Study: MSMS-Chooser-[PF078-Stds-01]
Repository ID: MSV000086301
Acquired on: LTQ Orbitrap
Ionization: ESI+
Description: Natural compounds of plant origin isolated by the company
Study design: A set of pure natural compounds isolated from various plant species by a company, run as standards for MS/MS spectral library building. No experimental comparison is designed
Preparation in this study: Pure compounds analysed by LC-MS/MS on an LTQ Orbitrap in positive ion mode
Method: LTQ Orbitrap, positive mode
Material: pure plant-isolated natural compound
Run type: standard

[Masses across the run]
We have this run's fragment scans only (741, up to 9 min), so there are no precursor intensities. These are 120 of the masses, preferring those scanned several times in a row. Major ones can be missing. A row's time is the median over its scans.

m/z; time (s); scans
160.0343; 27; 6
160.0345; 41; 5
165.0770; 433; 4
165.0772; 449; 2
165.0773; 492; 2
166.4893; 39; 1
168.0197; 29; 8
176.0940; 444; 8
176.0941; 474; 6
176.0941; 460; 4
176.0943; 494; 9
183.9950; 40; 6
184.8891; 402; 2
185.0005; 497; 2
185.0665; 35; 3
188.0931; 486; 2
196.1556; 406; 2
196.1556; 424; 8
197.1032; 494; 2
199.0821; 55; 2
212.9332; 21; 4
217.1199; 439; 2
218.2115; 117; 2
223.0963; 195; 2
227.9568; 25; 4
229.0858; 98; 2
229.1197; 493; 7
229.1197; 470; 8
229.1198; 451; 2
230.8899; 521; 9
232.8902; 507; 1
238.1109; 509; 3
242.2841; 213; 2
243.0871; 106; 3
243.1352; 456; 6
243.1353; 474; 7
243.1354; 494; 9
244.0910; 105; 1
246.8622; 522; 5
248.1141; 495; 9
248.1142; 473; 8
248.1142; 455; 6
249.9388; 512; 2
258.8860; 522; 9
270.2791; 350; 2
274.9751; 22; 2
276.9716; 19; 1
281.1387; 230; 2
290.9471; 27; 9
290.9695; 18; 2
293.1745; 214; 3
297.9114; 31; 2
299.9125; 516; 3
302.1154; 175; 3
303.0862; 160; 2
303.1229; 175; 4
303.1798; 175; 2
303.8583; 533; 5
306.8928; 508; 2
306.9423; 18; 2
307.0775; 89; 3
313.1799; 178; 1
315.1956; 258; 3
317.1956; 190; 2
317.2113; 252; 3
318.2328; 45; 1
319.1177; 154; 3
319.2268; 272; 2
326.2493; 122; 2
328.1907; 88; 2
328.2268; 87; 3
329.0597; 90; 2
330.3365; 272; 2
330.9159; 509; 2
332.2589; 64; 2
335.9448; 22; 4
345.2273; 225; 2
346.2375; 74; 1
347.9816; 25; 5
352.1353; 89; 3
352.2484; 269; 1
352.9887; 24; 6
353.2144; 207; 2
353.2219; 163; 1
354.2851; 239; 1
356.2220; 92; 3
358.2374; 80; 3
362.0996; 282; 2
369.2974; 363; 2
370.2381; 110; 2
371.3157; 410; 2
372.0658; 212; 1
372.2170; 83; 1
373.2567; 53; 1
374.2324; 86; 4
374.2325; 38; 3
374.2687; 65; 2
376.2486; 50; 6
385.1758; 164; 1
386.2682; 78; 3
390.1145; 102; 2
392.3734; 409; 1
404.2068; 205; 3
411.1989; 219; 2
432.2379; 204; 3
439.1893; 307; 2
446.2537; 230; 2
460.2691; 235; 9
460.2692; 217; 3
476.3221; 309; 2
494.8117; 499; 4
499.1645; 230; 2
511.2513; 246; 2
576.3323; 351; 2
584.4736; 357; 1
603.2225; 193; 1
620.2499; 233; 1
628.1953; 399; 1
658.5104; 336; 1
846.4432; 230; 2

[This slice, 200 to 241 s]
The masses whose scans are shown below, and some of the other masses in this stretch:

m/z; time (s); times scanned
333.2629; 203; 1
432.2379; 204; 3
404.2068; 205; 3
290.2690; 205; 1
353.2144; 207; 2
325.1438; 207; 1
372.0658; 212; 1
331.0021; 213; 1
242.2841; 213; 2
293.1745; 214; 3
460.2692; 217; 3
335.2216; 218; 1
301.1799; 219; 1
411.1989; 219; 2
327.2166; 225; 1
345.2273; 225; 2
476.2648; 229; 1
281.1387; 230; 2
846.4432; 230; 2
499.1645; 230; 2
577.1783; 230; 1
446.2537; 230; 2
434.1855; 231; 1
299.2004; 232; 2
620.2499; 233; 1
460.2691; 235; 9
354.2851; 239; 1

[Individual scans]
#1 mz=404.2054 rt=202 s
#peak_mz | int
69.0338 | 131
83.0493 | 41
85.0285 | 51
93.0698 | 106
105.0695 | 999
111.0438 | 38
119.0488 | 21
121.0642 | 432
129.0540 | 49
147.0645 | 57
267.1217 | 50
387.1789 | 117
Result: Likely formula C22H26O6 ([M+NH4]+, ion C22H30NO6+). Estimated probability 0.98.
Ranked candidates for C22H26O6 [M+NH4]+: Cc1ccc(C2OC3COC(c4ccc(C)cc4)OC3C(C(O)CO)O2)cc1: 47%; Cc1ccc(C2OCC(C(O)C(O)C3COC(c4ccc(C)cc4)O3)O2)cc1: 9%; Cc1ccccc1C1OC2COC(c3ccccc3C)OC2C(C(O)CO)O1: 4%; Cc1ccc(C2OCC(C3OC(c4ccc(C)cc4)OC3C(O)CO)O2)cc1: 3%; none of these: 37%
Fragment ions: 387.1789 C22H27O6+ (loss of NH3); 267.1217 C14H19O5+; 147.0645 C6H11O4+; 129.0540 C6H9O3+; 121.0642 C8H9O+; 105.0695 C8H9+; 93.0698 C7H9+; 85.0285 C4H5O2+; 83.0493 C5H7O+; 69.0338 C4H5O+

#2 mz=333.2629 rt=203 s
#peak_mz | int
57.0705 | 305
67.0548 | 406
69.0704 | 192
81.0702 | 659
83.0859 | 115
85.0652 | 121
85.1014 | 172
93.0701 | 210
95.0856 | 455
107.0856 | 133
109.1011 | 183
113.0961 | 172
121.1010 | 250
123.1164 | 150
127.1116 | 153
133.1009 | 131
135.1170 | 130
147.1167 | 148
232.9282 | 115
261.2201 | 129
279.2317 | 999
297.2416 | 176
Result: Likely formula C18H36O5 ([M+H]+, ion C18H37O5+). Estimated probability 0.96. Likely class: Fatty Acyls.
Ranked candidates for C18H36O5 [M+H]+: CCCCCC(O)C(O)CC(O)CCCCCCCCC(=O)O (in silico): 5%; 9,10,13-trihydroxystearic acid, CCCCCC(O)CCC(O)C(O)CCCCCCCC(=O)O: 4%; 9,12,13-trihydroxyoctadecanoic acid, CCCCCC(O)C(O)CCC(O)CCCCCCCC(=O)O (in silico): 3%; none of these: 88%
Fragment ions: 297.2416 C18H33O3+ (loss of 2 H2O); 279.2317 C18H31O2+ (loss of 3 H2O); 261.2201 C18H29O+; 147.1167 C11H15+; 135.1170 C10H15+; 133.1009 C10H13+; 127.1116 C8H15O+; 123.1164 C9H15+; 121.1010 C9H13+; 113.0961 C7H13O+; 109.1011 C8H13+; 107.0856 C8H11+; 95.0856 C7H11+; 93.0701 C7H9+; 85.1014 C6H13+; 85.0652 C5H9O+; 83.0859 C6H11+; 81.0702 C6H9+; 69.0704 C5H9+; 67.0548 C5H7+; 57.0705 C4H9+

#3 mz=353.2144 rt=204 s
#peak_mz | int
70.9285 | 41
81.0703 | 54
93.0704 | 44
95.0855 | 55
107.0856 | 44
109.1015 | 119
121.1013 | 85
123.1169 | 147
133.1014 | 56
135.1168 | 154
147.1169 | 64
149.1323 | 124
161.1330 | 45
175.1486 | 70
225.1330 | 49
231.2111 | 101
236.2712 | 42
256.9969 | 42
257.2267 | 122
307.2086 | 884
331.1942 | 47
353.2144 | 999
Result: Likely formula C20H32O3S ([M+H]+, ion C20H33O3S+). Estimated probability 0.87.
Fragment ions: 353.2144 C20H33O3S+ precursor; 307.2086 C19H31OS+ (loss of CH2O2); 257.2267 C19H29+ (loss of CH4O3S); 231.2111 C17H27+; 175.1486 C13H19+; 161.1330 C12H17+; 149.1323 C11H17+; 147.1169 C11H15+; 135.1168 C10H15+; 133.1014 C10H13+; 123.1169 C9H15+; 121.1013 C9H13+; 109.1015 C8H13+; 107.0856 C8H11+; 95.0855 C7H11+; 93.0704 C7H9+; 81.0703 C6H9+

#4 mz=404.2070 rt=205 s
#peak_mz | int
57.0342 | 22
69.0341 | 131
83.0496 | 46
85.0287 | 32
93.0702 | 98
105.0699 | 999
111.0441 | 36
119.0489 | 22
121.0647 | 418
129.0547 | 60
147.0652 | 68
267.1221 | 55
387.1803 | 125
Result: Likely formula C22H26O6 ([M+NH4]+, ion C22H30NO6+). Estimated probability 0.97.
Ranked candidates for C22H26O6 [M+NH4]+: Cc1ccc(C2OC3COC(c4ccc(C)cc4)OC3C(C(O)CO)O2)cc1: 47%; Cc1ccc(C2OCC(C(O)C(O)C3COC(c4ccc(C)cc4)O3)O2)cc1: 9%; Cc1ccccc1C1OC2COC(c3ccccc3C)OC2C(C(O)CO)O1: 4%; Cc1ccc(C2OCC(C3OC(c4ccc(C)cc4)OC3C(O)CO)O2)cc1: 3%; none of these: 37%
Fragment ions: 387.1803 C22H27O6+ (loss of NH3); 267.1221 C14H19O5+; 147.0652 C6H11O4+; 129.0547 C6H9O3+; 121.0647 C8H9O+; 105.0699 C8H9+; 93.0702 C7H9+; 83.0496 C5H7O+; 69.0341 C4H5O+

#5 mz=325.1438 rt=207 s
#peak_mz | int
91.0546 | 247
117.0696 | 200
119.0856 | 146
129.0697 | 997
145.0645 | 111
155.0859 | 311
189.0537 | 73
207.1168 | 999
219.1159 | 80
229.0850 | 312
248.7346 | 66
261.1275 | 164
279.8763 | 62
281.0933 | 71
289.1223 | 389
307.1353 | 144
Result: Ion formula probably C20H21O4+. Estimated probability 0.85.
Fragment ions: 289.1223 C20H17O2+ (loss of 2 H2O); 261.1275 C19H17O+ (loss of CH2O2 + H2O); 229.0850 C14H13O3+ (loss of C6H8O); 219.1159 C17H15+; 207.1168 C16H15+; 189.0537 C11H9O3+; 155.0859 C12H11+; 145.0645 C10H9O+; 129.0697 C10H9+; 119.0856 C9H11+; 117.0696 C9H9+; 91.0546 C7H7+

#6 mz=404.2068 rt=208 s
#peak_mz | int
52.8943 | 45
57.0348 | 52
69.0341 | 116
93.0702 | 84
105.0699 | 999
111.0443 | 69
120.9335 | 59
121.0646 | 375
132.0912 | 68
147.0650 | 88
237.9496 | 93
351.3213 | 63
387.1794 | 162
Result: Likely formula C22H26O6 ([M+NH4]+, ion C22H30NO6+). Estimated probability 0.94.
Ranked candidates for C22H26O6 [M+NH4]+: Cc1ccc(C2OC3COC(c4ccc(C)cc4)OC3C(C(O)CO)O2)cc1: 47%; Cc1ccc(C2OCC(C(O)C(O)C3COC(c4ccc(C)cc4)O3)O2)cc1: 9%; Cc1ccccc1C1OC2COC(c3ccccc3C)OC2C(C(O)CO)O1: 4%; Cc1ccc(C2OCC(C3OC(c4ccc(C)cc4)OC3C(O)CO)O2)cc1: 3%; none of these: 37%
Fragment ions: 387.1794 C22H27O6+ (loss of NH3); 147.0650 C6H11O4+; 121.0646 C8H9O+; 111.0443 C6H7O2+; 105.0699 C8H9+; 93.0702 C7H9+; 69.0341 C4H5O+

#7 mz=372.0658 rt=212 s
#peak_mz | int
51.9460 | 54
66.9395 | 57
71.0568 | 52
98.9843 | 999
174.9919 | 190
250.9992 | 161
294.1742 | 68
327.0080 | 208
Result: Tentative formulas, best first: C9H20NNaO11P+ 0.11. Neutral losses: C2H7N to 327.0080.

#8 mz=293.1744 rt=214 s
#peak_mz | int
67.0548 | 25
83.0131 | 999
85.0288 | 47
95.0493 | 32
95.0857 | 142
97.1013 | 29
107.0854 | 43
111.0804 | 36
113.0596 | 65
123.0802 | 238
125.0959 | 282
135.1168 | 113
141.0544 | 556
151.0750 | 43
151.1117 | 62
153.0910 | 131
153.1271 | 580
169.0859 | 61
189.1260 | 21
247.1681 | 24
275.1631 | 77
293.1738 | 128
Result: Likely formula C17H24O4 ([M+H]+, ion C17H25O4+). Estimated probability 0.83.
Ranked candidates for C17H24O4 [M+H]+: CC1=CC(C)C(C)OC12C(C)C1OC(=O)C2(C)C(=O)C1C: 40%; none of these: 60%
Fragment ions: 293.1738 C17H25O4+ precursor; 275.1631 C17H23O3+ (loss of H2O); 169.0859 C9H13O3+; 153.1271 C10H17O+; 153.0910 C9H13O2+; 151.1117 C10H15O+; 151.0750 C9H11O2+; 141.0544 C7H9O3+; 135.1168 C10H15+; 125.0959 C8H13O+; 123.0802 C8H11O+; 113.0596 C6H9O2+; 107.0854 C8H11+; 95.0857 C7H11+; 85.0288 C4H5O2+; 83.0131 C4H3O2+

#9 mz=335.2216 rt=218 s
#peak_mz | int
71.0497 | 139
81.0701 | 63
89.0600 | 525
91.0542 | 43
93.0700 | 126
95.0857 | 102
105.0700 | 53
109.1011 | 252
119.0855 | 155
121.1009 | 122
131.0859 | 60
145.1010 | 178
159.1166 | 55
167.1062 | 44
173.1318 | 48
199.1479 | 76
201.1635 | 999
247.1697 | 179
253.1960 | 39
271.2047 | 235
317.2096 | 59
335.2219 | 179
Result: Likely formula C20H30O4 ([M+H]+, ion C20H31O4+). Estimated probability 0.96.
Ranked candidates for C20H30O4 [M+H]+: CC(C)C1(O)C=C2C(=O)CC3C(C)(C(=O)O)CCCC3(C)C2CC1: 8%; CC1(C(=O)O)CCCC2(C)C3CC4OC(C)(C)C4(O)C=C3CCC12: 4%; none of these: 88%
Fragment ions: 335.2219 C20H31O4+ precursor; 317.2096 C20H29O3+ (loss of H2O); 271.2047 C19H27O+ (loss of CH2O2 + H2O); 247.1697 C16H23O2+ (loss of C4H8O2); 201.1635 C15H21+; 199.1479 C15H19+; 173.1318 C13H17+; 167.1062 C10H15O2+; 159.1166 C12H15+; 145.1010 C11H13+; 131.0859 C10H11+; 121.1009 C9H13+; 119.0855 C9H11+; 109.1011 C8H13+; 105.0700 C8H9+; 95.0857 C7H11+; 93.0700 C7H9+; 91.0542 C7H7+; 81.0701 C6H9+; 71.0497 C4H7O+

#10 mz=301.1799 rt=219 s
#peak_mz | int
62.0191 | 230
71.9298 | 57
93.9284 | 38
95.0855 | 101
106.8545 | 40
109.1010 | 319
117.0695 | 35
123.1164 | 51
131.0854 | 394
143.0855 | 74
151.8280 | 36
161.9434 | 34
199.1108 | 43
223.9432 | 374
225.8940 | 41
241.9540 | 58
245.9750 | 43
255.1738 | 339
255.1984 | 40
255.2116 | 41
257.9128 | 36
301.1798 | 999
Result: Ion formula probably C19H25O3+. Estimated probability 0.65.
Fragment ions: 301.1798 C19H25O3+ precursor; 255.1738 C18H23O+ (loss of CH2O2); 199.1108 C14H15O+; 143.0855 C11H11+; 131.0854 C10H11+; 123.1164 C9H15+; 117.0695 C9H9+; 109.1010 C8H13+; 95.0855 C7H11+

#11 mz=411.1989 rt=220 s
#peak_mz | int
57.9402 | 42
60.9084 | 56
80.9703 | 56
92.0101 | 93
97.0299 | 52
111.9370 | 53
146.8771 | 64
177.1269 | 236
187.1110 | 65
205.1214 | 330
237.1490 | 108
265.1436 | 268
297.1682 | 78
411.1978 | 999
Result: Tentative formulas, best first: C19H32NaO8+ 0.25.

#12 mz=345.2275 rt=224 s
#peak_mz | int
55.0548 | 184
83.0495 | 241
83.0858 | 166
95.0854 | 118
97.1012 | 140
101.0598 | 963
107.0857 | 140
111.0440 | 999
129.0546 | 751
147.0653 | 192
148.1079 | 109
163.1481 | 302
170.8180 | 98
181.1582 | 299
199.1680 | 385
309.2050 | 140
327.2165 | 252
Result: Likely formula C18H32O6 ([M+H]+, ion C18H33O6+). Estimated probability 0.96.
Ranked candidates for C18H32O6 [M+H]+: O=C(O)CCCCCCCCCCCOC(=O)CCCCC(=O)O (in silico): 12%; none of these: 88%
Fragment ions: 327.2165 C18H31O5+ (loss of H2O); 309.2050 C18H29O4+ (loss of 2 H2O); 199.1680 C12H23O2+; 181.1582 C12H21O+; 163.1481 C12H19+; 147.0653 C6H11O4+; 129.0546 C6H9O3+; 111.0440 C6H7O2+; 107.0857 C8H11+; 101.0598 C5H9O2+; 97.1012 C7H13+; 95.0854 C7H11+; 83.0858 C6H11+; 83.0495 C5H7O+; 55.0548 C4H7+

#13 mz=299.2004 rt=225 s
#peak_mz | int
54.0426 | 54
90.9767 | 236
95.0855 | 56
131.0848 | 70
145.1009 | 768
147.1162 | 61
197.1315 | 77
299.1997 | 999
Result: Ion formula C20H27O2+; adduct and structure open. Estimated probability 0.93.
Ranked candidates for C20H26O2 [M+H]+: CC12CCC3C(CCC4=CC(=O)C5CC5C43C)C1CCC2=O: 20%; C#CC(C(C)=CC1C=CCC1)C1(C(=O)O)C(C=CC)C1(C)C: 4%; C1=CC(C2(C3=CCCC3)COC2(C2CC=CC2)C2CO2)CC1: 4%; none of these: 72%
Fragment ions: 299.1997 C20H27O2+ precursor; 197.1315 C15H17+; 147.1162 C11H15+; 145.1009 C11H13+; 131.0848 C10H11+; 95.0855 C7H11+

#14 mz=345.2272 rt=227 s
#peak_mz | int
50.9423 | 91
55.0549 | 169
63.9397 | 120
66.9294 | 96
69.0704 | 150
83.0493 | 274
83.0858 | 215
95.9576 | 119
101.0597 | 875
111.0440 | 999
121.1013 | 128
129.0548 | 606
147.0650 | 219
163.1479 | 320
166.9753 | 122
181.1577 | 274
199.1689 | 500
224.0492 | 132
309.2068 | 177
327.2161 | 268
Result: Likely formula C18H32O6 ([M+H]+, ion C18H33O6+). Estimated probability 0.95.
Ranked candidates for C18H32O6 [M+H]+: O=C(O)CCCCCCCCCCCOC(=O)CCCCC(=O)O (in silico): 12%; none of these: 88%
Fragment ions: 327.2161 C18H31O5+ (loss of H2O); 309.2068 C18H29O4+ (loss of 2 H2O); 199.1689 C12H23O2+; 181.1577 C12H21O+; 163.1479 C12H19+; 147.0650 C6H11O4+; 129.0548 C6H9O3+; 121.1013 C9H13+; 111.0440 C6H7O2+; 101.0597 C5H9O2+; 83.0858 C6H11+; 83.0493 C5H7O+; 69.0704 C5H9+; 55.0549 C4H7+

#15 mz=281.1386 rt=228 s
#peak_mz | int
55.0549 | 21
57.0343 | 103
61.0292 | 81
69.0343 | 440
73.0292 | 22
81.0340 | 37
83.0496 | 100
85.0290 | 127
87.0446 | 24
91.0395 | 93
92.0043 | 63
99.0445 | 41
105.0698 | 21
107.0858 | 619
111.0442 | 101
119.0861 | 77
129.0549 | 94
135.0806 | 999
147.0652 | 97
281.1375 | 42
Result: Ion formula C15H21O5+; adduct and structure open. Estimated probability 1.00.
Ranked candidates for C15H22O6 [M+H-H2O]+: Cc1ccc(C2OC(CO)C(O)C(C(O)CO)O2)cc1C: 27%; Cc1ccc(C2OCC(O)C(C(O)C(O)CO)O2)cc1C: 9%; Cc1ccc(C2OCC(O)C(C(O)C(O)CO)O2)c(C)c1: 7%; none of these: 57%
Fragment ions: 281.1375 C15H21O5+ precursor; 147.0652 C6H11O4+; 135.0806 C9H11O+; 129.0549 C6H9O3+; 119.0861 C9H11+; 111.0442 C6H7O2+; 107.0858 C8H11+; 99.0445 C5H7O2+; 91.0395 C3H7O3+; 85.0290 C4H5O2+; 83.0496 C5H7O+; 69.0343 C4H5O+; 61.0292 C2H5O2+; 57.0343 C3H5O+

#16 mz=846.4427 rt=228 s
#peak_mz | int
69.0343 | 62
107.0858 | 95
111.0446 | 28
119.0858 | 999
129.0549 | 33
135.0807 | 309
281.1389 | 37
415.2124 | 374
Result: Low-mass fragments fit 135.0807 C9H11O+, 119.0858 C9H11+, 107.0858 C8H11+, 69.0343 C4H5O+.

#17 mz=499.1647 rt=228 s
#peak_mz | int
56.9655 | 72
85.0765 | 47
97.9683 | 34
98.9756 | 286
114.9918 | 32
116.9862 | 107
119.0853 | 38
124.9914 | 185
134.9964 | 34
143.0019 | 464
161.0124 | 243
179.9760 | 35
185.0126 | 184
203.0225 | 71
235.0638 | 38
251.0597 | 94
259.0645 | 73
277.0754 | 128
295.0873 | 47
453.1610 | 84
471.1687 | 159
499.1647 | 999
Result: Neutral losses: CO to 471.1687, CH2O2 to 453.1610. Low-mass fragments fit 119.0853 C9H11+, 85.0765 C4H9N2+.

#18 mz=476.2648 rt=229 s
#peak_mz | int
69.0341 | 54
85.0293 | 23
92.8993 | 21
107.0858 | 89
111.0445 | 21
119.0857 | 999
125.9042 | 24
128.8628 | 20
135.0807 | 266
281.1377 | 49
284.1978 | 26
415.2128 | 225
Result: Tentative formulas, best first: C26H38NO7+ 0.50. Under C26H38NO7+: fragments: 415.2128 C24H31O6+, 281.1377 C15H21O5+, 135.0807 C9H11O+, 119.0857 C9H11+, 107.0858 C8H11+, 69.0341 C4H5O+.

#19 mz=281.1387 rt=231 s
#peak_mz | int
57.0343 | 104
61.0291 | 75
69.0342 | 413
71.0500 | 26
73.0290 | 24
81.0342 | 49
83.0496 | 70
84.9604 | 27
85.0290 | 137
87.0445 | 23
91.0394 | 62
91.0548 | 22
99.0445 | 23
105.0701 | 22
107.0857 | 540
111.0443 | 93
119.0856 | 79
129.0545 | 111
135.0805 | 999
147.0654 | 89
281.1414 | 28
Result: Ion formula C15H21O5+; adduct and structure open. Estimated probability 1.00.
Ranked candidates for C15H22O6 [M+H-H2O]+: Cc1ccc(C2OC(CO)C(O)C(C(O)CO)O2)cc1C: 27%; Cc1ccc(C2OCC(O)C(C(O)C(O)CO)O2)cc1C: 9%; Cc1ccc(C2OCC(O)C(C(O)C(O)CO)O2)c(C)c1: 7%; none of these: 57%
Fragment ions: 281.1414 C15H21O5+ precursor; 147.0654 C6H11O4+; 135.0805 C9H11O+; 129.0545 C6H9O3+; 119.0856 C9H11+; 111.0443 C6H7O2+; 107.0857 C8H11+; 91.0394 C3H7O3+; 85.0290 C4H5O2+; 83.0496 C5H7O+; 81.0342 C5H5O+; 69.0342 C4H5O+; 61.0291 C2H5O2+; 57.0343 C3H5O+

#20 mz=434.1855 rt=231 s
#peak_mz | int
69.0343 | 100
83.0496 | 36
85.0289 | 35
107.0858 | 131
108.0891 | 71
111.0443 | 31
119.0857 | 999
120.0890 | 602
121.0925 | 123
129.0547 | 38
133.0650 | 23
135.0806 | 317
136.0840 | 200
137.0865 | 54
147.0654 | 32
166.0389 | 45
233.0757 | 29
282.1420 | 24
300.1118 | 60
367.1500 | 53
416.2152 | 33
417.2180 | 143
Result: Low-mass fragments fit 119.0857 C9H11+, 107.0858 C8H11+, 69.0343 C4H5O+.

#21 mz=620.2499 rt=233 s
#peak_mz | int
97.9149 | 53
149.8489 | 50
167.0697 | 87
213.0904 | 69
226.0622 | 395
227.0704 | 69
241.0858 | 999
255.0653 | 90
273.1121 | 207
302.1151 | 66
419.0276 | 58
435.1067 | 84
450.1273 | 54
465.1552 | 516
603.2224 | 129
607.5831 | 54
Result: Tentative formulas, best first: C34H38NO10+ 0.22. Neutral losses: NH3 to 603.2224.

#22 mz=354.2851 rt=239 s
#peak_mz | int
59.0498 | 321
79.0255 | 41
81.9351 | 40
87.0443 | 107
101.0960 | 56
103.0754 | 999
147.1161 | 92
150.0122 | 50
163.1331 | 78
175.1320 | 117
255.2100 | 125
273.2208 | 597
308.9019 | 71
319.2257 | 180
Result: Likely formula C17H36O6 ([M+NH4]+, ion C17H40NO6+). Estimated probability 0.84.
Ranked candidates for C17H36O6 [M+NH4]+: CCCCOCCOCCOCOCCOCCOCCCC: 48%; CC(C)COCCOCCOCOCCOCCOCC(C)C: 12%; none of these: 40%
Fragment ions: 175.1320 C9H19O3+; 163.1331 C8H19O3+; 147.1161 C11H15+; 103.0754 C5H11O2+; 101.0960 C6H13O+; 87.0443 C4H7O2+; 59.0498 C3H7O+

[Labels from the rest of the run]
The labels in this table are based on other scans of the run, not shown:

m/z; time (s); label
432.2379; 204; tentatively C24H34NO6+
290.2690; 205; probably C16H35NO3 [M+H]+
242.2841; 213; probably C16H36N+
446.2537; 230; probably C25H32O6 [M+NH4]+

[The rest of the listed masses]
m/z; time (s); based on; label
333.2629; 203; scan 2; probably C18H36O5 [M+H]+
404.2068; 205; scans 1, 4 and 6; probably C22H26O6 [M+NH4]+
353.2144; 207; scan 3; probably C20H32O3S [M+H]+
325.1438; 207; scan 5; tentatively C20H21O4+
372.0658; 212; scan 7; no label
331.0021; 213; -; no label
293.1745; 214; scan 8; probably C17H24O4 [M+H]+
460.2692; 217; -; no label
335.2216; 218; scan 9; probably C20H30O4 [M+H]+
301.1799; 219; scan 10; tentatively C19H25O3+
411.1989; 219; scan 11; no label
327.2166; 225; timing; probably [M+H-H2O]+ of the molecule that gives 345.2273 (C18H32O6)
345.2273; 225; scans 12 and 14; probably C18H32O6 [M+H]+
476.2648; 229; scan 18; no label
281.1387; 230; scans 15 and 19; C15H21O5+
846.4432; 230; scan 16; no label
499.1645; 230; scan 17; no label
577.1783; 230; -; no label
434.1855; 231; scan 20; no label
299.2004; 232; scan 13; C20H27O2+
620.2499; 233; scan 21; no label
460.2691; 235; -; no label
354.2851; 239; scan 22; probably C17H36O6 [M+NH4]+

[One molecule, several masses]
- At 225 s, 2 masses probably come from one molecule, C18H32O6: 345.2273 [M+H]+ and 327.2166 [M+H-H2O]+.